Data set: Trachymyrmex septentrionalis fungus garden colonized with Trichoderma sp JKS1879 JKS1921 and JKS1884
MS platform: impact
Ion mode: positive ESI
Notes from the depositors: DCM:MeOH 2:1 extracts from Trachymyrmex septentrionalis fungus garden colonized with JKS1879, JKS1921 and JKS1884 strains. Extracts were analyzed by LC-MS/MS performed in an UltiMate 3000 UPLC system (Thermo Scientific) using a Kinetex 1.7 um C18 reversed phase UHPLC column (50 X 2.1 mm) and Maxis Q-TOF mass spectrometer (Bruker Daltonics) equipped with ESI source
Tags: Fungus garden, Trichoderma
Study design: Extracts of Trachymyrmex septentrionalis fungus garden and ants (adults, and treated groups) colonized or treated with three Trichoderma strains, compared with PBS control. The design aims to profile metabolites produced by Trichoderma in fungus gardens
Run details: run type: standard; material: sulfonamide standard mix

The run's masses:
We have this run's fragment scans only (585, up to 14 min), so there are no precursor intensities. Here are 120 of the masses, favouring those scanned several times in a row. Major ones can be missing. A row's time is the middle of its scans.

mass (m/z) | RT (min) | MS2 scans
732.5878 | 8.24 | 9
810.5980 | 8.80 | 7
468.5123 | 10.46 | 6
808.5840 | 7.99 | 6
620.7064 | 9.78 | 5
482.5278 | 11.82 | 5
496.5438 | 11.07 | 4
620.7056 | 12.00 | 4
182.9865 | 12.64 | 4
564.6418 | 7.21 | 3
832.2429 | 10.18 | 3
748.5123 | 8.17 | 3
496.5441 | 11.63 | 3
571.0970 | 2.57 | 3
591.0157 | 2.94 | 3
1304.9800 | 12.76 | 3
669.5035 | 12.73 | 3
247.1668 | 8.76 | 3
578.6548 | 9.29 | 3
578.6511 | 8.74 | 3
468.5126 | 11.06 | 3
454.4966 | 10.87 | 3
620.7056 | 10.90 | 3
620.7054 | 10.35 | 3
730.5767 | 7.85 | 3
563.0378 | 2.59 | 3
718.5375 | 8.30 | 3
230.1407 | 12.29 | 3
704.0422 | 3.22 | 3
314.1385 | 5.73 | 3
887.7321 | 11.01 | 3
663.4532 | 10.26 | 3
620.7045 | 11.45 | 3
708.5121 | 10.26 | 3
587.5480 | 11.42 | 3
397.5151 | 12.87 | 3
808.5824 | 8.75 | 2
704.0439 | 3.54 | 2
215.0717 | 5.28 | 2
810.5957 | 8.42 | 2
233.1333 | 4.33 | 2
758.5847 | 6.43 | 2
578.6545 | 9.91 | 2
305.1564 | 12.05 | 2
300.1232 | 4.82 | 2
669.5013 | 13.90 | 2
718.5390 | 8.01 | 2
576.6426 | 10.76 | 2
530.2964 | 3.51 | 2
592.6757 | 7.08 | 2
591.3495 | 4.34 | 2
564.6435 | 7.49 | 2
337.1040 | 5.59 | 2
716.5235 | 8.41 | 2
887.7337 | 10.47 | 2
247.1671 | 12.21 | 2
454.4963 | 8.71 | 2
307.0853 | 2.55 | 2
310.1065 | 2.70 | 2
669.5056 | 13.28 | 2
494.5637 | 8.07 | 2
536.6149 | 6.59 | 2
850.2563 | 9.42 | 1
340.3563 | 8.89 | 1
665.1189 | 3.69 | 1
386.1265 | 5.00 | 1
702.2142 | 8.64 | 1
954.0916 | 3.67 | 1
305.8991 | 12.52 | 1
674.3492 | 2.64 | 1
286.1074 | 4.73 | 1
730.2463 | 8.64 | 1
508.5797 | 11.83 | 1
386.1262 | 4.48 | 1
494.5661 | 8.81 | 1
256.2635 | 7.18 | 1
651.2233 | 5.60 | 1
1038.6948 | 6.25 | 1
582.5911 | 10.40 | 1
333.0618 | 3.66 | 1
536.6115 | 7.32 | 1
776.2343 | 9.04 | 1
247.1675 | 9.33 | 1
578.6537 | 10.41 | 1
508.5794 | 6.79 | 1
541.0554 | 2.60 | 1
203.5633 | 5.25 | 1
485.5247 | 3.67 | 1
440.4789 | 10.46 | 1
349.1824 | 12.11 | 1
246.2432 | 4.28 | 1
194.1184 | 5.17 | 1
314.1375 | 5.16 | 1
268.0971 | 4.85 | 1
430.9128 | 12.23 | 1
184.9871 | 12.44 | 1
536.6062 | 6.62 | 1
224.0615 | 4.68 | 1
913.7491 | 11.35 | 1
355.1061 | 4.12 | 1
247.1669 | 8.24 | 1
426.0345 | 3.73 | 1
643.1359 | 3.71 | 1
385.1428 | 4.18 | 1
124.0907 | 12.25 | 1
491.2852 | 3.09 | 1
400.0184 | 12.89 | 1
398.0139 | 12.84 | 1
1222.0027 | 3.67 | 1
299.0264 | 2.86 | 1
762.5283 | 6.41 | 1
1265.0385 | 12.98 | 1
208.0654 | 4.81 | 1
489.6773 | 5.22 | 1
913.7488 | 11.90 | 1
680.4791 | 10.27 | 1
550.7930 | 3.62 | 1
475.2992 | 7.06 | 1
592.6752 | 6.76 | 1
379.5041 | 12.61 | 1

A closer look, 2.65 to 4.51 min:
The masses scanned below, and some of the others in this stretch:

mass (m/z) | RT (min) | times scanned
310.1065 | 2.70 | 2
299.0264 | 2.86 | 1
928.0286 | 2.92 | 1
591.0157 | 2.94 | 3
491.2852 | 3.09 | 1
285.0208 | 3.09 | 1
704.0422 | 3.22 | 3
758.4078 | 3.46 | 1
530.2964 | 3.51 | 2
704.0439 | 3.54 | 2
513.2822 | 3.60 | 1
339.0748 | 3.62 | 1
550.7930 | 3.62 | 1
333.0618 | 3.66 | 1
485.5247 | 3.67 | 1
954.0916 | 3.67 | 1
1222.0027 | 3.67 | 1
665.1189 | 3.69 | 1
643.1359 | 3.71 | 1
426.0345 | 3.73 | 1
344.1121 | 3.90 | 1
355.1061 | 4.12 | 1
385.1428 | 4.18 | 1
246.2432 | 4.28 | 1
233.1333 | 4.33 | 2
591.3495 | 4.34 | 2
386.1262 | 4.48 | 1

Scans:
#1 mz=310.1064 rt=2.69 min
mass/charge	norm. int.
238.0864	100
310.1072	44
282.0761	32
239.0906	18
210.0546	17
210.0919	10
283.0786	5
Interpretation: Best ion formula, uncertain: C18H16NO4+. Confidence 0.58.
Annotated peaks: 310.1072 C18H16NO4+ precursor; 282.0761 C16H12NO4+ (C2H4 lost); 238.0864 C15H12NO2+ (C3H4O2 lost); 210.0919 C14H12NO+; 210.0546 C13H8NO2+

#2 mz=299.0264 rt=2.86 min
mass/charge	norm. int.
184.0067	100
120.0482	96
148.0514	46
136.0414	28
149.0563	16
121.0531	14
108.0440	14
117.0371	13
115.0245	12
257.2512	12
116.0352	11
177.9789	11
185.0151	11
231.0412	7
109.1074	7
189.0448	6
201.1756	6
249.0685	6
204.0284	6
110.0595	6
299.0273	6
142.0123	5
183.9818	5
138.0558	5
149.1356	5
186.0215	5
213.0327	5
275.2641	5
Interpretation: Ion C10H11N4O3S2+, likely [M+H]+ of C10H10N4O3S2; structure open. Confidence 0.95.
Ranked candidates for C10H10N4O3S2 [M+H]+: 0.20 Cc1nnc(NS(=O)(=O)c2ccc(NC=O)cc2)s1 (in silico); 0.03 CN(c1nncs1)S(=O)(=O)c1ccc(NC=O)cc1 (in silico); 0.77 not listed
Annotated peaks: 299.0273 C10H11N4O3S2+ precursor; 213.0327 C8H9N2O3S+ (C2H2N2S lost); 184.0067 C7H6NO3S+; 148.0514 C7H6N3O+; 138.0558 C7H8NO2+; 116.0352 C4H6NO3+; 108.0440 C6H6NO+

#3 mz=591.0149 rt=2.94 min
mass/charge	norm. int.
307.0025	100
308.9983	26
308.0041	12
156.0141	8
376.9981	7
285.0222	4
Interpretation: Ion formula C20H18Cl2N8NaO4S2+; adduct and structure open. Confidence 0.97.

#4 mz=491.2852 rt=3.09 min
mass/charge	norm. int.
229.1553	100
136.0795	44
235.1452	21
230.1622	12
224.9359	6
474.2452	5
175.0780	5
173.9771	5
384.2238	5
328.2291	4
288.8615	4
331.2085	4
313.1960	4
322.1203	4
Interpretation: Ion C25H39N4O6+, likely [M+H]+ of C25H38N4O6; structure open. Confidence 0.95. Class: Carboxylic acids and derivatives.
Ranked candidates for C25H38N4O6 [M+H]+: 0.46 tyrosyl-l-valyl-l-prolyl-l-leucine, CC(C)CC(NC(=O)C1CCCN1C(=O)C(NC(=O)C(N)Cc1ccc(O)cc1)C(C)C)C(=O)O; 0.09 CCC(C)C(NC(=O)C1CCCN1C(=O)C(NC(=O)C(N)Cc1ccc(O)cc1)C(C)C)C(=O)O (in silico); 0.45 not listed
Annotated peaks: 328.2291 C21H30NO2+; 235.1452 C13H19N2O2+; 229.1553 C11H21N2O3+

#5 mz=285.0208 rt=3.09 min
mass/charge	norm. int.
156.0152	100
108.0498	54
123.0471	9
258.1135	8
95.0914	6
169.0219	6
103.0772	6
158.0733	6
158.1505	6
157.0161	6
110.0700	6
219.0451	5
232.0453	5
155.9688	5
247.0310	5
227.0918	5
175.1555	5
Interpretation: Ion formula C10H10ClN4O2S+; adduct and structure open. Much of the strong signal is not assigned to this ion.

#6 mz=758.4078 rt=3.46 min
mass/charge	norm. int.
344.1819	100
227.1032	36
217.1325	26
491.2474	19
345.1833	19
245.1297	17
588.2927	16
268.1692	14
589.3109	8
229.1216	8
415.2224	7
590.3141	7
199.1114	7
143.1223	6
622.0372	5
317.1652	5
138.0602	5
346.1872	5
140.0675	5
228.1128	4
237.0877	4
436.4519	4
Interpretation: Ion C37H56N7O10+, likely [M+H]+ of C37H55N7O10; structure open. This scan alone may not settle the call. Confidence 0.80.
Ranked candidates for C37H55N7O10 [M+H]+: 0.16 CC(NC(=O)C(N)C(C)C)C(=O)N1CCCC1C(=O)NC(Cc1ccccc1)C(=O)N1CCCC1C(=O)NC(CCC(=O)O)C(=O)NC(C(=O)O)C(C)C (in silico); 0.84 not listed
Annotated peaks: 588.2927 C30H42N3O9+; 245.1297 C14H17N2O2+; 237.0877 C11H13N2O4+; 229.1216 C11H13N6+; 227.1032 C10H15N2O4+

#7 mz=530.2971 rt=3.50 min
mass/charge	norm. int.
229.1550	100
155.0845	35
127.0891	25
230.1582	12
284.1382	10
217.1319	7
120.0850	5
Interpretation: Ion C27H40N5O6+, likely [M+H]+ of C27H39N5O6; structure open. Confidence 0.95. Class: Polypeptides.
Ranked candidates for C27H39N5O6 [M+H]+: 0.49 CCC(C)C(NC(=O)C1CCCN1C(=O)C(Cc1ccccc1)NC(=O)C1CCCN1C(=O)CN)C(=O)O; 0.21 CC(C)CC(NC(=O)C1CCCN1C(=O)C(Cc1ccccc1)NC(=O)C1CCCN1C(=O)CN)C(=O)O; 0.30 not listed
Annotated peaks: 229.1550 C11H21N2O3+

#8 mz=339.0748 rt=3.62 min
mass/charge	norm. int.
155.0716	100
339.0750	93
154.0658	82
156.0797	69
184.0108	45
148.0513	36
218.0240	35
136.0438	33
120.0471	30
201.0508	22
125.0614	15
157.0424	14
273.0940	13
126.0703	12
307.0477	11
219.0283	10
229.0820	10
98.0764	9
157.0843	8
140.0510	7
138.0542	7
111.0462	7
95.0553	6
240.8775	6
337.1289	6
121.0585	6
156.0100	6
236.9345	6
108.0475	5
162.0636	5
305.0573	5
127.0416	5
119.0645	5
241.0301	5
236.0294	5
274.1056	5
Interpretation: Ion C13H15N4O5S+, likely [M+H]+ of C13H14N4O5S; structure open. Confidence 0.96. Class: Benzene and substituted derivatives.
Ranked candidates for C13H14N4O5S [M+H]+: 0.49 COc1cc(NS(=O)(=O)c2ccc(NC=O)cc2)nc(OC)n1; 0.06 COc1cc(OC)nc(NS(=O)(=O)c2ccc(NC=O)cc2)n1 (in silico); 0.45 not listed
Annotated peaks: 339.0750 C13H15N4O5S+ precursor; 241.0301 C9H9N2O4S+ (C4H6N2O lost); 229.0820 C9H13N2O5+; 218.0240 C6H8N3O4S+; 155.0716 C8H11O3+; 148.0513 C7H6N3O+; 140.0510 C10H6N+; 136.0438 C4H10NO2S+; 125.0614 C7H9O2+; 108.0475 C3H10NOS+

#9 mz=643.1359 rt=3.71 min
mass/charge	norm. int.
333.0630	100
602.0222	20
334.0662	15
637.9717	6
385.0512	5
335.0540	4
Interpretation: Best ion formula, uncertain: C24H28N8NaO8S2+. Confidence 0.79.

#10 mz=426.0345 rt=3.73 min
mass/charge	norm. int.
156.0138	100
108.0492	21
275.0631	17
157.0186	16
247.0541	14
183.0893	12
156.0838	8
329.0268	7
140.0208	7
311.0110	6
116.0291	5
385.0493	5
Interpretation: Ion C15H16N5O4S3+, likely [M+H]+ of C15H15N5O4S3; structure open. Confidence 0.95.
Ranked candidates for C15H15N5O4S3 [M+H]+: 0.22 Cc1nnc(NS(=O)(=O)c2ccc(NS(=O)(=O)c3ccc(N)cc3)cc2)s1 (in silico); 0.78 not listed
Annotated peaks: 311.0110 C11H11N4OS3+; 247.0541 C12H11N2O2S+; 183.0893 C7H11N4O2+; 116.0291 C3H6N3S+; 108.0492 C3H10NOS+

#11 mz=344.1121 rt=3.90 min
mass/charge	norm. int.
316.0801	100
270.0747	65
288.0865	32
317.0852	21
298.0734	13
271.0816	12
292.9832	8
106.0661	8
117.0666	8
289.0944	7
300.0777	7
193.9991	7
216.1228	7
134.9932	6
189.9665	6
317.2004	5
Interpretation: Neutral losses: C2H6O to 298.0734. Low-mass fragments fit 106.0661 C7H8N+.

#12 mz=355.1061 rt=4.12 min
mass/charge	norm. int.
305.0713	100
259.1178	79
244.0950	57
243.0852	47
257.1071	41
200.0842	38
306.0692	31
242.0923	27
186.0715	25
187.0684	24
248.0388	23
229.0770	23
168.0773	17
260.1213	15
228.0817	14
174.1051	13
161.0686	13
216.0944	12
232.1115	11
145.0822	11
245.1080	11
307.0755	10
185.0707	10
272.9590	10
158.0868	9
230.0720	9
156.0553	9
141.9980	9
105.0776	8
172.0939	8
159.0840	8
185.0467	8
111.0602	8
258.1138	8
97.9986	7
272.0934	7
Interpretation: Ranked ion formulas (unconfirmed): C14H19N4O5S+, score 0.28.

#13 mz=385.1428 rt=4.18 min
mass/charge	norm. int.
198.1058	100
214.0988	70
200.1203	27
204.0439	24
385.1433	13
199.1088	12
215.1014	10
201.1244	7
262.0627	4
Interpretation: Ion C18H21N6O2S+, likely [M+H]+ of C18H20N6O2S; structure open. Confidence 0.94. Class: Benzene and substituted derivatives.
Ranked candidates for C18H20N6O2S [M+H]+: 0.23 Cc1cc(C)nc(Nc2ccc(S(=O)(=O)Nc3nc(C)cc(C)n3)cc2)n1 (in silico); 0.77 not listed
Annotated peaks: 385.1433 C18H21N6O2S+ precursor; 262.0627 C15H8N3O2+; 214.0988 C12H12N3O+; 200.1203 C12H14N3+; 198.1058 C9H16N3S+

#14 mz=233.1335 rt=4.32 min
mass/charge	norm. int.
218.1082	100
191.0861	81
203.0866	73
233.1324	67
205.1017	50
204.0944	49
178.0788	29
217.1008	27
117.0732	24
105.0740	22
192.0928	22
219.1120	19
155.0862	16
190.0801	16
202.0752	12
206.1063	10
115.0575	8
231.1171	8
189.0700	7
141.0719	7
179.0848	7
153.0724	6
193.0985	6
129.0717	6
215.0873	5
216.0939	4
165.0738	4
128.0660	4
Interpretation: Ion formula C18H17+; adduct and structure open. This scan alone may not settle the call. Confidence 0.98.
Annotated peaks: 233.1324 C18H17+ precursor; 217.1008 C17H13+ (CH4 lost); 205.1017 C16H13+ (C2H4 lost); 204.0944 C16H12+•; 203.0866 C16H11+ (C2H6 lost); 191.0861 C15H11+ (C3H6 lost); 190.0801 C15H10+•; 189.0700 C15H9+ (C3H8 lost); 178.0788 C14H10+•; 155.0862 C12H11+ (C6H6 lost); 141.0719 C11H9+ (C7H8 lost); 129.0717 C10H9+

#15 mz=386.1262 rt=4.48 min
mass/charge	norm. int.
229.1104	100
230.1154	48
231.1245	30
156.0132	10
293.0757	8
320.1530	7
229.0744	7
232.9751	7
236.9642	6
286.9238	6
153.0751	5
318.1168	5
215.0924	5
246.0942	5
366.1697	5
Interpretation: Ion C18H20N5O3S+, likely [M+H]+ of C18H19N5O3S; structure open. Confidence 0.97. Class: Benzene and substituted derivatives.
Ranked candidates for C18H19N5O3S [M+H]+: 0.11 Nc1ccc(S(=O)(=O)Nc2nc3ccccc3nc2N2CCOCC2)cc1; 0.89 not listed
Annotated peaks: 320.1530 C18H18N5O+ (H2O2S lost); 293.0757 C17H13N2OS+ (CH7N3O2 lost); 231.1245 C12H15N4O+; 229.1104 C12H13N4O+; 229.0744 C11H9N4O2+; 215.0924 C11H11N4O+; 156.0132 C6H6NO2S+; 153.0751 C9H13S+

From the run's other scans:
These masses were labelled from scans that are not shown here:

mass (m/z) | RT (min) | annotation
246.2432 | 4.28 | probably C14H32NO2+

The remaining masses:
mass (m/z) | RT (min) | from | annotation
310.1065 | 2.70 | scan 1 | tentatively C18H16NO4+
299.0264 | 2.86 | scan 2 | probably C10H10N4O3S2 [M+H]+
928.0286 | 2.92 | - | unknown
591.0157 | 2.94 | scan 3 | C20H18Cl2N8NaO4S2+
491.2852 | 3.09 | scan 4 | probably C25H38N4O6 [M+H]+
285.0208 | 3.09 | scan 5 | probably C10H10ClN4O2S+ (the spectrum may be mixed)
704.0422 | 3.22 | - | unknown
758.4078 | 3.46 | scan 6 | probably C37H55N7O10 [M+H]+
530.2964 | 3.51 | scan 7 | probably C27H39N5O6 [M+H]+
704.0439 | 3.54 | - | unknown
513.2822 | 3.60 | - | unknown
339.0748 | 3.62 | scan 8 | probably C13H14N4O5S [M+H]+
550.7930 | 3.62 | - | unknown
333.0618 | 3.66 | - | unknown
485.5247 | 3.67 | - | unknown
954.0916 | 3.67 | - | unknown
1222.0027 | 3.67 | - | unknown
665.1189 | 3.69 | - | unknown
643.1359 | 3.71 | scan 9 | tentatively C24H28N8NaO8S2+
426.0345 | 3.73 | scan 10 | probably C15H15N5O4S3 [M+H]+
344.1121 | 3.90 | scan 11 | unknown
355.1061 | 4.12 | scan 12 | unknown
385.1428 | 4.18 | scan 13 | probably C18H20N6O2S [M+H]+
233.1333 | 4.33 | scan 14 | probably C18H17+
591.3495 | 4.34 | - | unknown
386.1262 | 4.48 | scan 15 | probably C18H19N5O3S [M+H]+